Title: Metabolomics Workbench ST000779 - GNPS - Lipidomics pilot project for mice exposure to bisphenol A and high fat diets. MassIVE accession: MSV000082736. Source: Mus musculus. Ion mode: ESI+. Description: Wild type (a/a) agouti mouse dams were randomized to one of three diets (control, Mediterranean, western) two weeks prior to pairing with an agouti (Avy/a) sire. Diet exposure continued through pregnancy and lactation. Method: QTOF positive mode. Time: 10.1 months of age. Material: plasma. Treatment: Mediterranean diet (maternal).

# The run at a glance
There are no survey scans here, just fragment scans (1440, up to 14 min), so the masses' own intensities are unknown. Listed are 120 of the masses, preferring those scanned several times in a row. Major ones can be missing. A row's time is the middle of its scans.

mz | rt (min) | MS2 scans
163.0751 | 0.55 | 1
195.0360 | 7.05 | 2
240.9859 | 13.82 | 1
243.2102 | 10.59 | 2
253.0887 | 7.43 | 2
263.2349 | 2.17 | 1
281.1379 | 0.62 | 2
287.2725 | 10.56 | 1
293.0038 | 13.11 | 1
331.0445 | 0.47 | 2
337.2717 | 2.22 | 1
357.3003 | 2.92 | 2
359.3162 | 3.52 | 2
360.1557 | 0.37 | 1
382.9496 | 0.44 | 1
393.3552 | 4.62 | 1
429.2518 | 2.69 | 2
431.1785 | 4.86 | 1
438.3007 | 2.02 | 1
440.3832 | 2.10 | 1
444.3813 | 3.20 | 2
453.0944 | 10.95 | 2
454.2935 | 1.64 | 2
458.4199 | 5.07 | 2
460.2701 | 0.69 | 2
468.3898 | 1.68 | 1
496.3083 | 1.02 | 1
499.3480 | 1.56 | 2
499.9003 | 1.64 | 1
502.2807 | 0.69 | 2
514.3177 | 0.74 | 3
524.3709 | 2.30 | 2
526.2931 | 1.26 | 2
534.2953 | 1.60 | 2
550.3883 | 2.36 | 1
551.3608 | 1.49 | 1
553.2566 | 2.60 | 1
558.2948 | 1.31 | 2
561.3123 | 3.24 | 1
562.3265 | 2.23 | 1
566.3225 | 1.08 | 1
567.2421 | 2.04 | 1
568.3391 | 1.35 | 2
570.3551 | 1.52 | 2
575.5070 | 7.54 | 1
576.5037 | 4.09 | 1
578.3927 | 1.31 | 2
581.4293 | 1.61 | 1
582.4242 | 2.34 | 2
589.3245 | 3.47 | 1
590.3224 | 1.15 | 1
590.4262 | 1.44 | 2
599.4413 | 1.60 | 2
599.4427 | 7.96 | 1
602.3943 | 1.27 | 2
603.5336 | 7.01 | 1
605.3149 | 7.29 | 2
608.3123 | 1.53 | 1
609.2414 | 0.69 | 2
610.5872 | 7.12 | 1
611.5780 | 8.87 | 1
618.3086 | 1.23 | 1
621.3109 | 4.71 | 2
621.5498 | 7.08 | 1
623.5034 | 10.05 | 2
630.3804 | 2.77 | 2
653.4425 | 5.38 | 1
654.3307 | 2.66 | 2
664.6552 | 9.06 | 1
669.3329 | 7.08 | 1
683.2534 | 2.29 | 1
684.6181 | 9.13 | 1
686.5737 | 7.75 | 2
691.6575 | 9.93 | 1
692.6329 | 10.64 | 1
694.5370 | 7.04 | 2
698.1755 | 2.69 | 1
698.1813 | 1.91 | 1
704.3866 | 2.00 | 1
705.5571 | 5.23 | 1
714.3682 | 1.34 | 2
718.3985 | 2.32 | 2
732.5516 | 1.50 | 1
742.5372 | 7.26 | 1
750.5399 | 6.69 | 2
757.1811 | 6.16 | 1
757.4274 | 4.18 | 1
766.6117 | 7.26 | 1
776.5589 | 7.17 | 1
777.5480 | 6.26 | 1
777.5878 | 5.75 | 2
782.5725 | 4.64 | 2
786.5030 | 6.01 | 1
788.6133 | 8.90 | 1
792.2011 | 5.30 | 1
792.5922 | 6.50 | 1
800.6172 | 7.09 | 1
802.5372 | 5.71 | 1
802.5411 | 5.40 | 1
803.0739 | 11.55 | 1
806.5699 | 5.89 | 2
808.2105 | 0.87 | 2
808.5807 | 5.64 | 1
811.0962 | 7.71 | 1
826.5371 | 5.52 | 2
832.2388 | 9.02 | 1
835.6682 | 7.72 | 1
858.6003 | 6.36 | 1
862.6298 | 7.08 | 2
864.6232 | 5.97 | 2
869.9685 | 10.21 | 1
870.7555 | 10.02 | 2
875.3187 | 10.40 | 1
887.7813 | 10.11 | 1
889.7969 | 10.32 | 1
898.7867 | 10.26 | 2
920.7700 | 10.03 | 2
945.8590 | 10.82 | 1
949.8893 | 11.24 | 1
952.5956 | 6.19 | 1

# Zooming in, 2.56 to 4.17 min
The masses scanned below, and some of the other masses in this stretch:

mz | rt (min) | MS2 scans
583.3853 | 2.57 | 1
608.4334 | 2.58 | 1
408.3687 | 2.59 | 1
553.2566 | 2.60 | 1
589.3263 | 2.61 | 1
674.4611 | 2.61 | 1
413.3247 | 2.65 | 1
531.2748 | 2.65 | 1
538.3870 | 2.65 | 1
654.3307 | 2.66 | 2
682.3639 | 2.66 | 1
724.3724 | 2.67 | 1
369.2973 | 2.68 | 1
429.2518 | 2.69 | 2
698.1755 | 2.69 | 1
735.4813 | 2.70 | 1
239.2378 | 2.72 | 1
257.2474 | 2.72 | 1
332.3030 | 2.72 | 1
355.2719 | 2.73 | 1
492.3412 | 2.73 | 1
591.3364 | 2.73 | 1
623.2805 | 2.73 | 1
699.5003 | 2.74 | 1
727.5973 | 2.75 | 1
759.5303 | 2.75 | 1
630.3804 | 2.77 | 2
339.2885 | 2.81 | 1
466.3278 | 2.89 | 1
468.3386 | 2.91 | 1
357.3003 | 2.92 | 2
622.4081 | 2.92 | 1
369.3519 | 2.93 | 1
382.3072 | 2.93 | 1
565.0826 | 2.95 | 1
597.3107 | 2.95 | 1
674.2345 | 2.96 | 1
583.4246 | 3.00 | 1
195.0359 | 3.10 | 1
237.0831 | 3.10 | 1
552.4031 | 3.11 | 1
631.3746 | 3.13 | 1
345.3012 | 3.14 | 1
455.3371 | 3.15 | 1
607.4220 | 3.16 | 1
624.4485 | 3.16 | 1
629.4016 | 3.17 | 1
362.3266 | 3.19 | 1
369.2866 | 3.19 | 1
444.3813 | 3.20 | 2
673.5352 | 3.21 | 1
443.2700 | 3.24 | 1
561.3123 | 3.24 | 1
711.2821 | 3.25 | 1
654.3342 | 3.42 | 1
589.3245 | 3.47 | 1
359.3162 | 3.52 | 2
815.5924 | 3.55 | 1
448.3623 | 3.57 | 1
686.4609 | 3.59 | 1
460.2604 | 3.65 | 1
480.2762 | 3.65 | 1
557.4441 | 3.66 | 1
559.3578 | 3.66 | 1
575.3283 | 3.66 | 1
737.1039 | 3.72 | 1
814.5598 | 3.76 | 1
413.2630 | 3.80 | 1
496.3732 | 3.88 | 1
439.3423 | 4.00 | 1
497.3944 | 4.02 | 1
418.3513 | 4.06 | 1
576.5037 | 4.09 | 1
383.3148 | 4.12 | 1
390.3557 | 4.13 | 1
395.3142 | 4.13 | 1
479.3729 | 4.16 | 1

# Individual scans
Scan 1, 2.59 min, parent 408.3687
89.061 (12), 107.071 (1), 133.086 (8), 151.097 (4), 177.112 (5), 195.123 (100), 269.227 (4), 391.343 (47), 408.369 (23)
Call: [M+NH4]+ of C22H46O5; a weak lead is 2-[2-[2-(2-tetradecoxyethoxy)ethoxy]ethoxy]ethanol, CCCCCCCCCCCCCCOCCOCCOCCOCCO or something close to it.
Peak assignments:
  151.097 = C6H15O4+
  195.123 = C8H19O5+
  391.343 = C22H47O5+ (loss of NH3)
  408.369 = precursor

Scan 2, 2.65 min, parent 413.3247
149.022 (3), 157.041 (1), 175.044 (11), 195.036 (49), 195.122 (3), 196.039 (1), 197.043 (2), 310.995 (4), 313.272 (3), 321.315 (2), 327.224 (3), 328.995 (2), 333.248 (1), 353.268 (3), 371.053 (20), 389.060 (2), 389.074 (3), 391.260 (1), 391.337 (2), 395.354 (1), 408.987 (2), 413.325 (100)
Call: Comes out with scan 1, and the two masses fit one molecule, C22H46O5, as [M+NH4]+ there and [M+Na]+ here. So this ion is probably C22H46NaO5+.

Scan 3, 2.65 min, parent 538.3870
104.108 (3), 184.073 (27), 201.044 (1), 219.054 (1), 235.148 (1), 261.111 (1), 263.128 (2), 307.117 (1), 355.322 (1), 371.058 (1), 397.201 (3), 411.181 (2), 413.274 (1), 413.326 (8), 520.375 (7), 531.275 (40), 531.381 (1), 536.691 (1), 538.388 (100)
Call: lysophosphatidylcholine; LPC 19:0; C27H56NO7P; [M+H]+.
Peak assignments:
  104.108 = C5H14NO+
  184.073 = C5H15NO4P+
  263.128 = C15H19O4+
  520.375 = C27H55NO6P+ (loss of H2O)
  538.388 = precursor

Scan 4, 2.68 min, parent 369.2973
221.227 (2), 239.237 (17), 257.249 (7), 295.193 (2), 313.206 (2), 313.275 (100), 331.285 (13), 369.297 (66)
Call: Formula candidates: C20H42NaO4+, score 0.12.

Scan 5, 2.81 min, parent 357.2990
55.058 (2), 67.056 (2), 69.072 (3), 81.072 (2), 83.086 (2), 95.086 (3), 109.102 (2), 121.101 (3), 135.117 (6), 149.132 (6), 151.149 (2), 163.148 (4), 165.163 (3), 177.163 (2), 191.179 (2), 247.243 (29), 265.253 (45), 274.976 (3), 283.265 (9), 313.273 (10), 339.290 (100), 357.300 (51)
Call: [M+H]+ of C21H40O4. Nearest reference: MG 18:1; the fit is partial.
Peak assignments:
  83.086 = C6H11+
  95.086 = C7H11+
  109.102 = C8H13+
  121.101 = C9H13+
  135.117 = C10H15+
  149.132 = C11H17+
  151.149 = C11H19+
  163.148 = C12H19+
  165.163 = C12H21+
  247.243 = C18H31+
  265.253 = C18H33O+ (loss of C3H8O3)
  283.265 = C18H35O2+ (loss of C3H6O2)
  339.290 = C21H39O3+ (loss of H2O)
  357.300 = precursor

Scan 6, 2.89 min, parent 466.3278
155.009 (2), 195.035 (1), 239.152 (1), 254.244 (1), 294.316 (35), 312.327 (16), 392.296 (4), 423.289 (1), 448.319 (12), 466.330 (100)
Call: C23H49NO6P+; most likely C23H48NO6P as [M+H]+. No structure assigned.
Peak assignments:
  294.316 = C20H40N+
  312.327 = C20H42NO+
  448.319 = C23H47NO5P+ (loss of H2O)
  466.330 = precursor

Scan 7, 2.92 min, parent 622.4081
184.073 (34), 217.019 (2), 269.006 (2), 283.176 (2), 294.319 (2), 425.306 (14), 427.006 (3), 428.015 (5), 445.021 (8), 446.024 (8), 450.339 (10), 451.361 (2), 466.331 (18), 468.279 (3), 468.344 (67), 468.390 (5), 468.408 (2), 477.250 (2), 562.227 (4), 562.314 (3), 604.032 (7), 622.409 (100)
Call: A weak lead: PC 23:1;O, C31H60NO9P, [M+H]+.
Peak assignments:
  184.073 = C5H15NO4P+
  466.331 = C23H49NO6P+
  468.344 = C23H51NO6P+
  622.409 = precursor

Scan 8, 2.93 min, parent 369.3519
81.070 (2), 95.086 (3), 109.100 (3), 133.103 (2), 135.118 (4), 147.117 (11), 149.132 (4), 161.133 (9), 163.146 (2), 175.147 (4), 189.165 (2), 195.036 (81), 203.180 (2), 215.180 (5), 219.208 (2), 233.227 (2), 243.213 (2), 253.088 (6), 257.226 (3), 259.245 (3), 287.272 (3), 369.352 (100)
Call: Ion formula probably C27H45+.

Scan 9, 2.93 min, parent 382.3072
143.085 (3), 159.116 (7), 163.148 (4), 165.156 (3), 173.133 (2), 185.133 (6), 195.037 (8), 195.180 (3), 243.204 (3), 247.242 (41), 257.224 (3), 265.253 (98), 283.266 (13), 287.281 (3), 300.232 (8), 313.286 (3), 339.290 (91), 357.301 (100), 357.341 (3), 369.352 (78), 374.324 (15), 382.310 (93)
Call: Formula candidates: C21H40N3O3+, score 0.17.

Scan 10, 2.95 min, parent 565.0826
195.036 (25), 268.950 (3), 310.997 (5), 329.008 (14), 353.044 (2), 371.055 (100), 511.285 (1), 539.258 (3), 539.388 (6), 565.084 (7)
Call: Formula candidates: C16H27N2O16P2+, score 0.12.

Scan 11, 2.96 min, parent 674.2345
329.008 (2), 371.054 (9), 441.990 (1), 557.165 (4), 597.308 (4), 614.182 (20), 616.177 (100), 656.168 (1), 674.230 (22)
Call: Unknown.

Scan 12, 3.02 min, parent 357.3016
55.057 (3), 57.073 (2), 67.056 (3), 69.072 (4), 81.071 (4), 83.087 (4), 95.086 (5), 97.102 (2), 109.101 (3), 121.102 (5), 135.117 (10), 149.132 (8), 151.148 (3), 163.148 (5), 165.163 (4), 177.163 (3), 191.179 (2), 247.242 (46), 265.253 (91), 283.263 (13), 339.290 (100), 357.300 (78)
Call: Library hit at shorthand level: MG 18:1 | C21H40O4 | [M+H]+. The chain is known only by its carbons and double bonds.
Peak assignments:
  81.071 = C6H9+
  83.087 = C6H11+
  95.086 = C7H11+
  97.102 = C7H13+
  109.101 = C8H13+
  121.102 = C9H13+
  135.117 = C10H15+
  149.132 = C11H17+
  151.148 = C11H19+
  163.148 = C12H19+
  165.163 = C12H21+
  247.242 = C18H31+
  265.253 = C18H33O+ (loss of C3H8O3)
  283.263 = C18H35O2+ (loss of C3H6O2)
  339.290 = C21H39O3+ (loss of H2O)
  357.300 = precursor

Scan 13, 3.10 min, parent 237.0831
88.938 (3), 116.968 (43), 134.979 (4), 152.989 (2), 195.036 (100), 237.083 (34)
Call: Reads as inorganic or metal-containing ion.

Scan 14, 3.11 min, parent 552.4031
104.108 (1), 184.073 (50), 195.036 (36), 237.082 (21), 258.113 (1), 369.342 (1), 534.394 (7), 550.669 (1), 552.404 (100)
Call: [M+H]+ of LPC 20:0, C28H58NO7P (rule-based lipid annotation).
Peak assignments:
  184.073 = C5H15NO4P+
  534.394 = C28H57NO6P+ (loss of H2O)
  552.404 = precursor

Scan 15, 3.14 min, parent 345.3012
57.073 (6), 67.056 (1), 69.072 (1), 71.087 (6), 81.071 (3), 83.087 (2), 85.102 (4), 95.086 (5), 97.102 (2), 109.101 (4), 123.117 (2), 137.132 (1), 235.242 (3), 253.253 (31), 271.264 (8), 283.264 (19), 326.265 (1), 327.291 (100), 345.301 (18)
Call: Ion formula C20H41O4+; adduct and structure open.
Peak assignments:
  95.086 = C7H11+
  253.253 = C17H33O+ (loss of C3H8O3)
  271.264 = C17H35O2+ (loss of C3H6O2)
  283.264 = C18H35O2+ (loss of C2H6O2)
  327.291 = C20H39O3+ (loss of H2O)
  345.301 = precursor

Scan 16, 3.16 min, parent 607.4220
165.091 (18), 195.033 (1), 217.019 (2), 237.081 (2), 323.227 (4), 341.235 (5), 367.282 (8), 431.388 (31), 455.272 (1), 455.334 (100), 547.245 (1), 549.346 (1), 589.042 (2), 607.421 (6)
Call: Ion formula C35H59O8+; adduct and structure open. Another ion of the same compound would help confirm this.

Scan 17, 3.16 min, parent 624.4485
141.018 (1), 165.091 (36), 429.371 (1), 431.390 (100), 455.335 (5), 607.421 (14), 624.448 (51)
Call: C35H62NO8+; most likely C35H58O8 as [M+NH4]+. No structure assigned.
Peak assignments:
  165.091 = C10H13O2+
  431.390 = C29H51O2+
  455.335 = C26H47O6+
  607.421 = C35H59O8+ (loss of NH3)
  624.448 = precursor
Chance of each structure for C35H58O8 [M+NH4]+:
  23% Cc1c(C)c2c(c(C)c1OC1OC(C(=O)O)C(O)C(O)C1O)CCC(C)(CCCC(C)CCCC(C)CCCC(C)C)O2 (in silico)
  77% none of these

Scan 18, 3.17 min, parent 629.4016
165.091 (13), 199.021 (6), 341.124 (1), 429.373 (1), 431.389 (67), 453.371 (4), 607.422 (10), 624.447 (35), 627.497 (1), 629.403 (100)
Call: Comes out with scan 17, and the two masses fit one molecule, C35H58O8, as [M+NH4]+ there and [M+Na]+ here. So this ion is probably C35H58NaO8+.
Peak assignments:
  165.091 = C10H13O2+
  199.021 = C6H8NaO6+
  453.371 = C29H50NaO2+
  629.403 = precursor

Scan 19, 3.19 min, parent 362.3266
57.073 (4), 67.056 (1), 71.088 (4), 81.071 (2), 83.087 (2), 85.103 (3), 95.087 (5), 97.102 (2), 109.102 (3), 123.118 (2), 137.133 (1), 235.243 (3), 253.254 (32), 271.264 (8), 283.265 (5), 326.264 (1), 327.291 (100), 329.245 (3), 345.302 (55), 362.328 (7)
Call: Likely the lipid MG 17:0 (C20H40O4, [M+NH4]+).
Peak assignments:
  95.087 = C7H11+
  253.254 = C17H33O+
  271.264 = C17H35O2+ (loss of C3H9NO2)
  283.265 = C18H35O2+
  327.291 = C20H39O3+ (loss of H2O + NH3)
  345.302 = C20H41O4+ (loss of NH3)
  362.328 = precursor

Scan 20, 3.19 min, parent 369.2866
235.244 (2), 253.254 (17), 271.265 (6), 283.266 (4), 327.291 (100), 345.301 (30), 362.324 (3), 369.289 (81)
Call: Formula candidates: C19H37N4O3+, score 0.29.

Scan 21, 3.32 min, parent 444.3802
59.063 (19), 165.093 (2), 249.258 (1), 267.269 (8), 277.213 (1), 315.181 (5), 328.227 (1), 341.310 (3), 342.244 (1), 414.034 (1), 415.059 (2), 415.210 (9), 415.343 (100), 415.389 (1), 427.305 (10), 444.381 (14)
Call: Formula candidates: C24H50N3O4+, score 0.11.

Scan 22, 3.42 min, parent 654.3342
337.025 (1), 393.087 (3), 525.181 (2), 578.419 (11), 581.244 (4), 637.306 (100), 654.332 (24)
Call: Neutral losses: NH3 to 637.306. Formula candidates: C29H52NO15+, score 0.54. If right, neutral C29H48O15, [M+NH4]+.

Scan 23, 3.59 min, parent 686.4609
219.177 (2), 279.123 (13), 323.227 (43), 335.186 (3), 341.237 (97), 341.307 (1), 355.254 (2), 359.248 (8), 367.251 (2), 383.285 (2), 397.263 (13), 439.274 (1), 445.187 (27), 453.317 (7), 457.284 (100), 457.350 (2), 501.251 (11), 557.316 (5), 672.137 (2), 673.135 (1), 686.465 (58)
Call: Formula candidates: C40H64NO8+, score 0.36.

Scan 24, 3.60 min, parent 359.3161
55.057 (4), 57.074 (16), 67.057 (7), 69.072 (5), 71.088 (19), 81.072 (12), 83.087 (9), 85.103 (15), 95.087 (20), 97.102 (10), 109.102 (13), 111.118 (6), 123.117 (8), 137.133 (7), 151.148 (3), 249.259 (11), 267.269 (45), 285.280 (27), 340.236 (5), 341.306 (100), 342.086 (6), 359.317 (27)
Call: Likely the lipid MG 18:0 (C21H42O4, [M+H]+).
Peak assignments:
  97.102 = C7H13+
  109.102 = C8H13+
  111.118 = C8H15+
  123.117 = C9H15+
  137.133 = C10H17+
  249.259 = C18H33+
  267.269 = C18H35O+ (loss of C3H8O3)
  285.280 = C18H37O2+ (loss of C3H6O2)
  341.306 = C21H41O3+ (loss of H2O)
  359.317 = precursor

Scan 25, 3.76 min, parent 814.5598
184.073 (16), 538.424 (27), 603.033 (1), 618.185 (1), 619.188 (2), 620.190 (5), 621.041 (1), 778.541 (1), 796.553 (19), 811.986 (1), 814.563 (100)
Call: C44H81NO10P+; most likely C44H80NO10P as [M+H]+. No structure assigned.
Peak assignments:
  184.073 = C5H15NO4P+
  538.424 = C28H61NO6P+
  796.553 = C44H79NO9P+ (loss of H2O)
  814.563 = precursor

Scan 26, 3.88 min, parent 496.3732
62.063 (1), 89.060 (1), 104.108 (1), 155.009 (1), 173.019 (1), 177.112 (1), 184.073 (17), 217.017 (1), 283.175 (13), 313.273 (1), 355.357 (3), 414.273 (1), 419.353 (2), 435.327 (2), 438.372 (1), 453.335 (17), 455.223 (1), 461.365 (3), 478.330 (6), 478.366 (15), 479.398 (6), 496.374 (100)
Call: Ion formula C25H55NO6P+; adduct and structure open.
Peak assignments:
  104.108 = C5H14NO+
  184.073 = C5H15NO4P+
  355.357 = C23H47O2+
  435.327 = C23H48O5P+ (loss of C2H7NO)
  438.372 = C23H53NO4P+ (loss of C2H2O2)
  453.335 = C23H50O6P+ (loss of C2H5N)
  478.366 = C25H53NO5P+ (loss of H2O)
  496.374 = precursor

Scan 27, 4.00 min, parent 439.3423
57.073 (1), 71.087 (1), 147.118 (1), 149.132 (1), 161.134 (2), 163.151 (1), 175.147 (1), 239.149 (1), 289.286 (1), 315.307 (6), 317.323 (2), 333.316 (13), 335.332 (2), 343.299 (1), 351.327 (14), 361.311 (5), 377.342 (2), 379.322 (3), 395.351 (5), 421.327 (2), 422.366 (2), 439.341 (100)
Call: Ion formula C26H47O5+; adduct and structure open.
Peak assignments:
  71.087 = C5H11+
  147.118 = C11H15+
  149.132 = C11H17+
  161.134 = C12H17+
  315.307 = C23H39+
  317.323 = C23H41+
  333.316 = C23H41O+
  335.332 = C23H43O+
  343.299 = C24H39O+
  351.327 = C23H43O2+ (loss of C3H4O3)
  361.311 = C24H41O2+ (loss of C2H6O3)
  377.342 = C25H45O2+ (loss of CH2O3)
  379.322 = C24H43O3+ (loss of C2H4O2)
  395.351 = C25H47O3+ (loss of CO2)
  439.341 = precursor

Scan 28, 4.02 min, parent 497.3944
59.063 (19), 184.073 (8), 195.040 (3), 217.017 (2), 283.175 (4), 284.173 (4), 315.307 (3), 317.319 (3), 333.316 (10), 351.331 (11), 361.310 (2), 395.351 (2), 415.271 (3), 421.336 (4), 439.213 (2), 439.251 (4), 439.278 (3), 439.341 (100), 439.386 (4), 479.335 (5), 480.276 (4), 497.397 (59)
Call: Formula candidates: C28H53N2O5+, score 0.20.

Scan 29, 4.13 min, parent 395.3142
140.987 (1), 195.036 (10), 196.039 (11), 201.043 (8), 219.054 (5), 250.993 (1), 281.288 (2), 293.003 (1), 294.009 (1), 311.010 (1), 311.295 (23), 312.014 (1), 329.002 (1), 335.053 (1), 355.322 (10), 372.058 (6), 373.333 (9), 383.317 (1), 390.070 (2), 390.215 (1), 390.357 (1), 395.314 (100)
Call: Ion formula C22H44NaO4+; adduct and structure open. Another ion of the same compound would help confirm this.

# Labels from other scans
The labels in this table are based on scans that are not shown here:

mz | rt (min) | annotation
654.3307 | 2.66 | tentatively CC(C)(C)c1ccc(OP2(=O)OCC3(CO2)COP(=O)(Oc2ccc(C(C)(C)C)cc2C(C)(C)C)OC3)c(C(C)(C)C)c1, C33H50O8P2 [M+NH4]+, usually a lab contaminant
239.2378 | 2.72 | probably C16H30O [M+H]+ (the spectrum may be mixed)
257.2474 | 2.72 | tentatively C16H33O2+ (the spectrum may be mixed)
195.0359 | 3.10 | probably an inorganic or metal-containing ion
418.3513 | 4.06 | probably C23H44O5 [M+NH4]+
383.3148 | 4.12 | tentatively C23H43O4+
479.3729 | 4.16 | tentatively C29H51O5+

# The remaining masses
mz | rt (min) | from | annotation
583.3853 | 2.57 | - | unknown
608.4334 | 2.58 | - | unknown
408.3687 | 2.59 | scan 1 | tentatively 2-[2-[2-(2-tetradecoxyethoxy)ethoxy]ethoxy]ethanol or an isomer, C22H46O5 [M+NH4]+, usually a lab contaminant
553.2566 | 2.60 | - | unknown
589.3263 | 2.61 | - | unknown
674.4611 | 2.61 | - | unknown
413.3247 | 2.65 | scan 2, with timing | probably [M+Na]+ of the molecule that gives 408.3687 (C22H46O5), usually a lab contaminant
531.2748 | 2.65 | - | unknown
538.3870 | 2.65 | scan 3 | LPC 19:0, C27H56NO7P [M+H]+
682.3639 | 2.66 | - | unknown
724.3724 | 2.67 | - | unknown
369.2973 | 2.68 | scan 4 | unknown
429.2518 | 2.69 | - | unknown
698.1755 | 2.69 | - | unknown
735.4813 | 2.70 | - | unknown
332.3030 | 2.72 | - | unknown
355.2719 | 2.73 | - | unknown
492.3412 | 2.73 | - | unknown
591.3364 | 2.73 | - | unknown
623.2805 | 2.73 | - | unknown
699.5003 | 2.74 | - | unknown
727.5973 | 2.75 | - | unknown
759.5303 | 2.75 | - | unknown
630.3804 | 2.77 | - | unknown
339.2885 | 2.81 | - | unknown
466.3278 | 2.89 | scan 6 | probably C23H48NO6P [M+H]+
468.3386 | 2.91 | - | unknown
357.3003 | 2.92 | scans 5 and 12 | putatively MG 18:1, C21H40O4 [M+H]+
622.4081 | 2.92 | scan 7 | tentatively PC 23:1;O, C31H60NO9P [M+H]+
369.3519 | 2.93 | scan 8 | tentatively C27H45+
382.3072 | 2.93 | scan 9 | unknown
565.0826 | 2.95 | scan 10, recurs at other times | unknown (perhaps background, or a peak's tail)
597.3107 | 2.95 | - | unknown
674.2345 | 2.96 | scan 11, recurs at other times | unknown (perhaps background, or a peak's tail)
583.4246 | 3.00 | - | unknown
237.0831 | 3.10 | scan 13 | probably an inorganic or metal-containing ion
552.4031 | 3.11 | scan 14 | LPC 20:0, C28H58NO7P [M+H]+
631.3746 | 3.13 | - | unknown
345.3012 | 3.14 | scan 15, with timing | probably [M+H]+ of the molecule that gives 362.3266 (likely MG 17:0)
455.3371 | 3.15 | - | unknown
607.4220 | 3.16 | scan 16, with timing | probably [M+H]+ of the molecule that gives 624.4485 (C35H58O8)
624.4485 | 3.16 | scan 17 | probably C35H58O8 [M+NH4]+
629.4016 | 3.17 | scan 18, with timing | probably [M+Na]+ of the molecule that gives 624.4485 (C35H58O8)
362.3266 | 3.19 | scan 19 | likely MG 17:0, C20H40O4 [M+NH4]+
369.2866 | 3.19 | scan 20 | unknown
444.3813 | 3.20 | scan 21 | unknown
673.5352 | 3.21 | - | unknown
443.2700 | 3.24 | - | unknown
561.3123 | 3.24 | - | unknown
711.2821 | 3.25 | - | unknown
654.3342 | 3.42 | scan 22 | unknown
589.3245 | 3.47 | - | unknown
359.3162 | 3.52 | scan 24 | likely MG 18:0, C21H42O4 [M+H]+
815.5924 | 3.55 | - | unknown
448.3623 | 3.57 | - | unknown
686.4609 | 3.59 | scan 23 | unknown
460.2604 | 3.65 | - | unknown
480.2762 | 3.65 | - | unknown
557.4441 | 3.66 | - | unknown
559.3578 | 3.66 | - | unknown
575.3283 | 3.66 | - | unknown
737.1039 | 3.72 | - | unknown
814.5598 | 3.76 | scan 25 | probably C44H80NO10P [M+H]+
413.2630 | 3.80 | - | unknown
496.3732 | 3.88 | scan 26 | C25H55NO6P+
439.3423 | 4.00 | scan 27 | C26H47O5+
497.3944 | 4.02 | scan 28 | unknown
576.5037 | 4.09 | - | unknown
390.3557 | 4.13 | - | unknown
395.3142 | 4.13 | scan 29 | probably C22H44NaO4+

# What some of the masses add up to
- At 2.59 min, 2 masses probably come from one molecule, tentatively 2-[2-[2-(2-tetradecoxyethoxy)ethoxy]ethoxy]ethanol or an isomer (C22H46O5), usually a lab contaminant: 408.3687 [M+NH4]+ and 413.3247 [M+Na]+.
- At 3.16 min, 3 masses probably come from one molecule, C35H58O8: 624.4485 [M+NH4]+, 607.4220 [M+H]+ and 629.4016 [M+Na]+.
- At 3.19 min, 2 masses probably come from one molecule, likely MG 17:0 (C20H40O4): 362.3266 [M+NH4]+ and 345.3012 [M+H]+.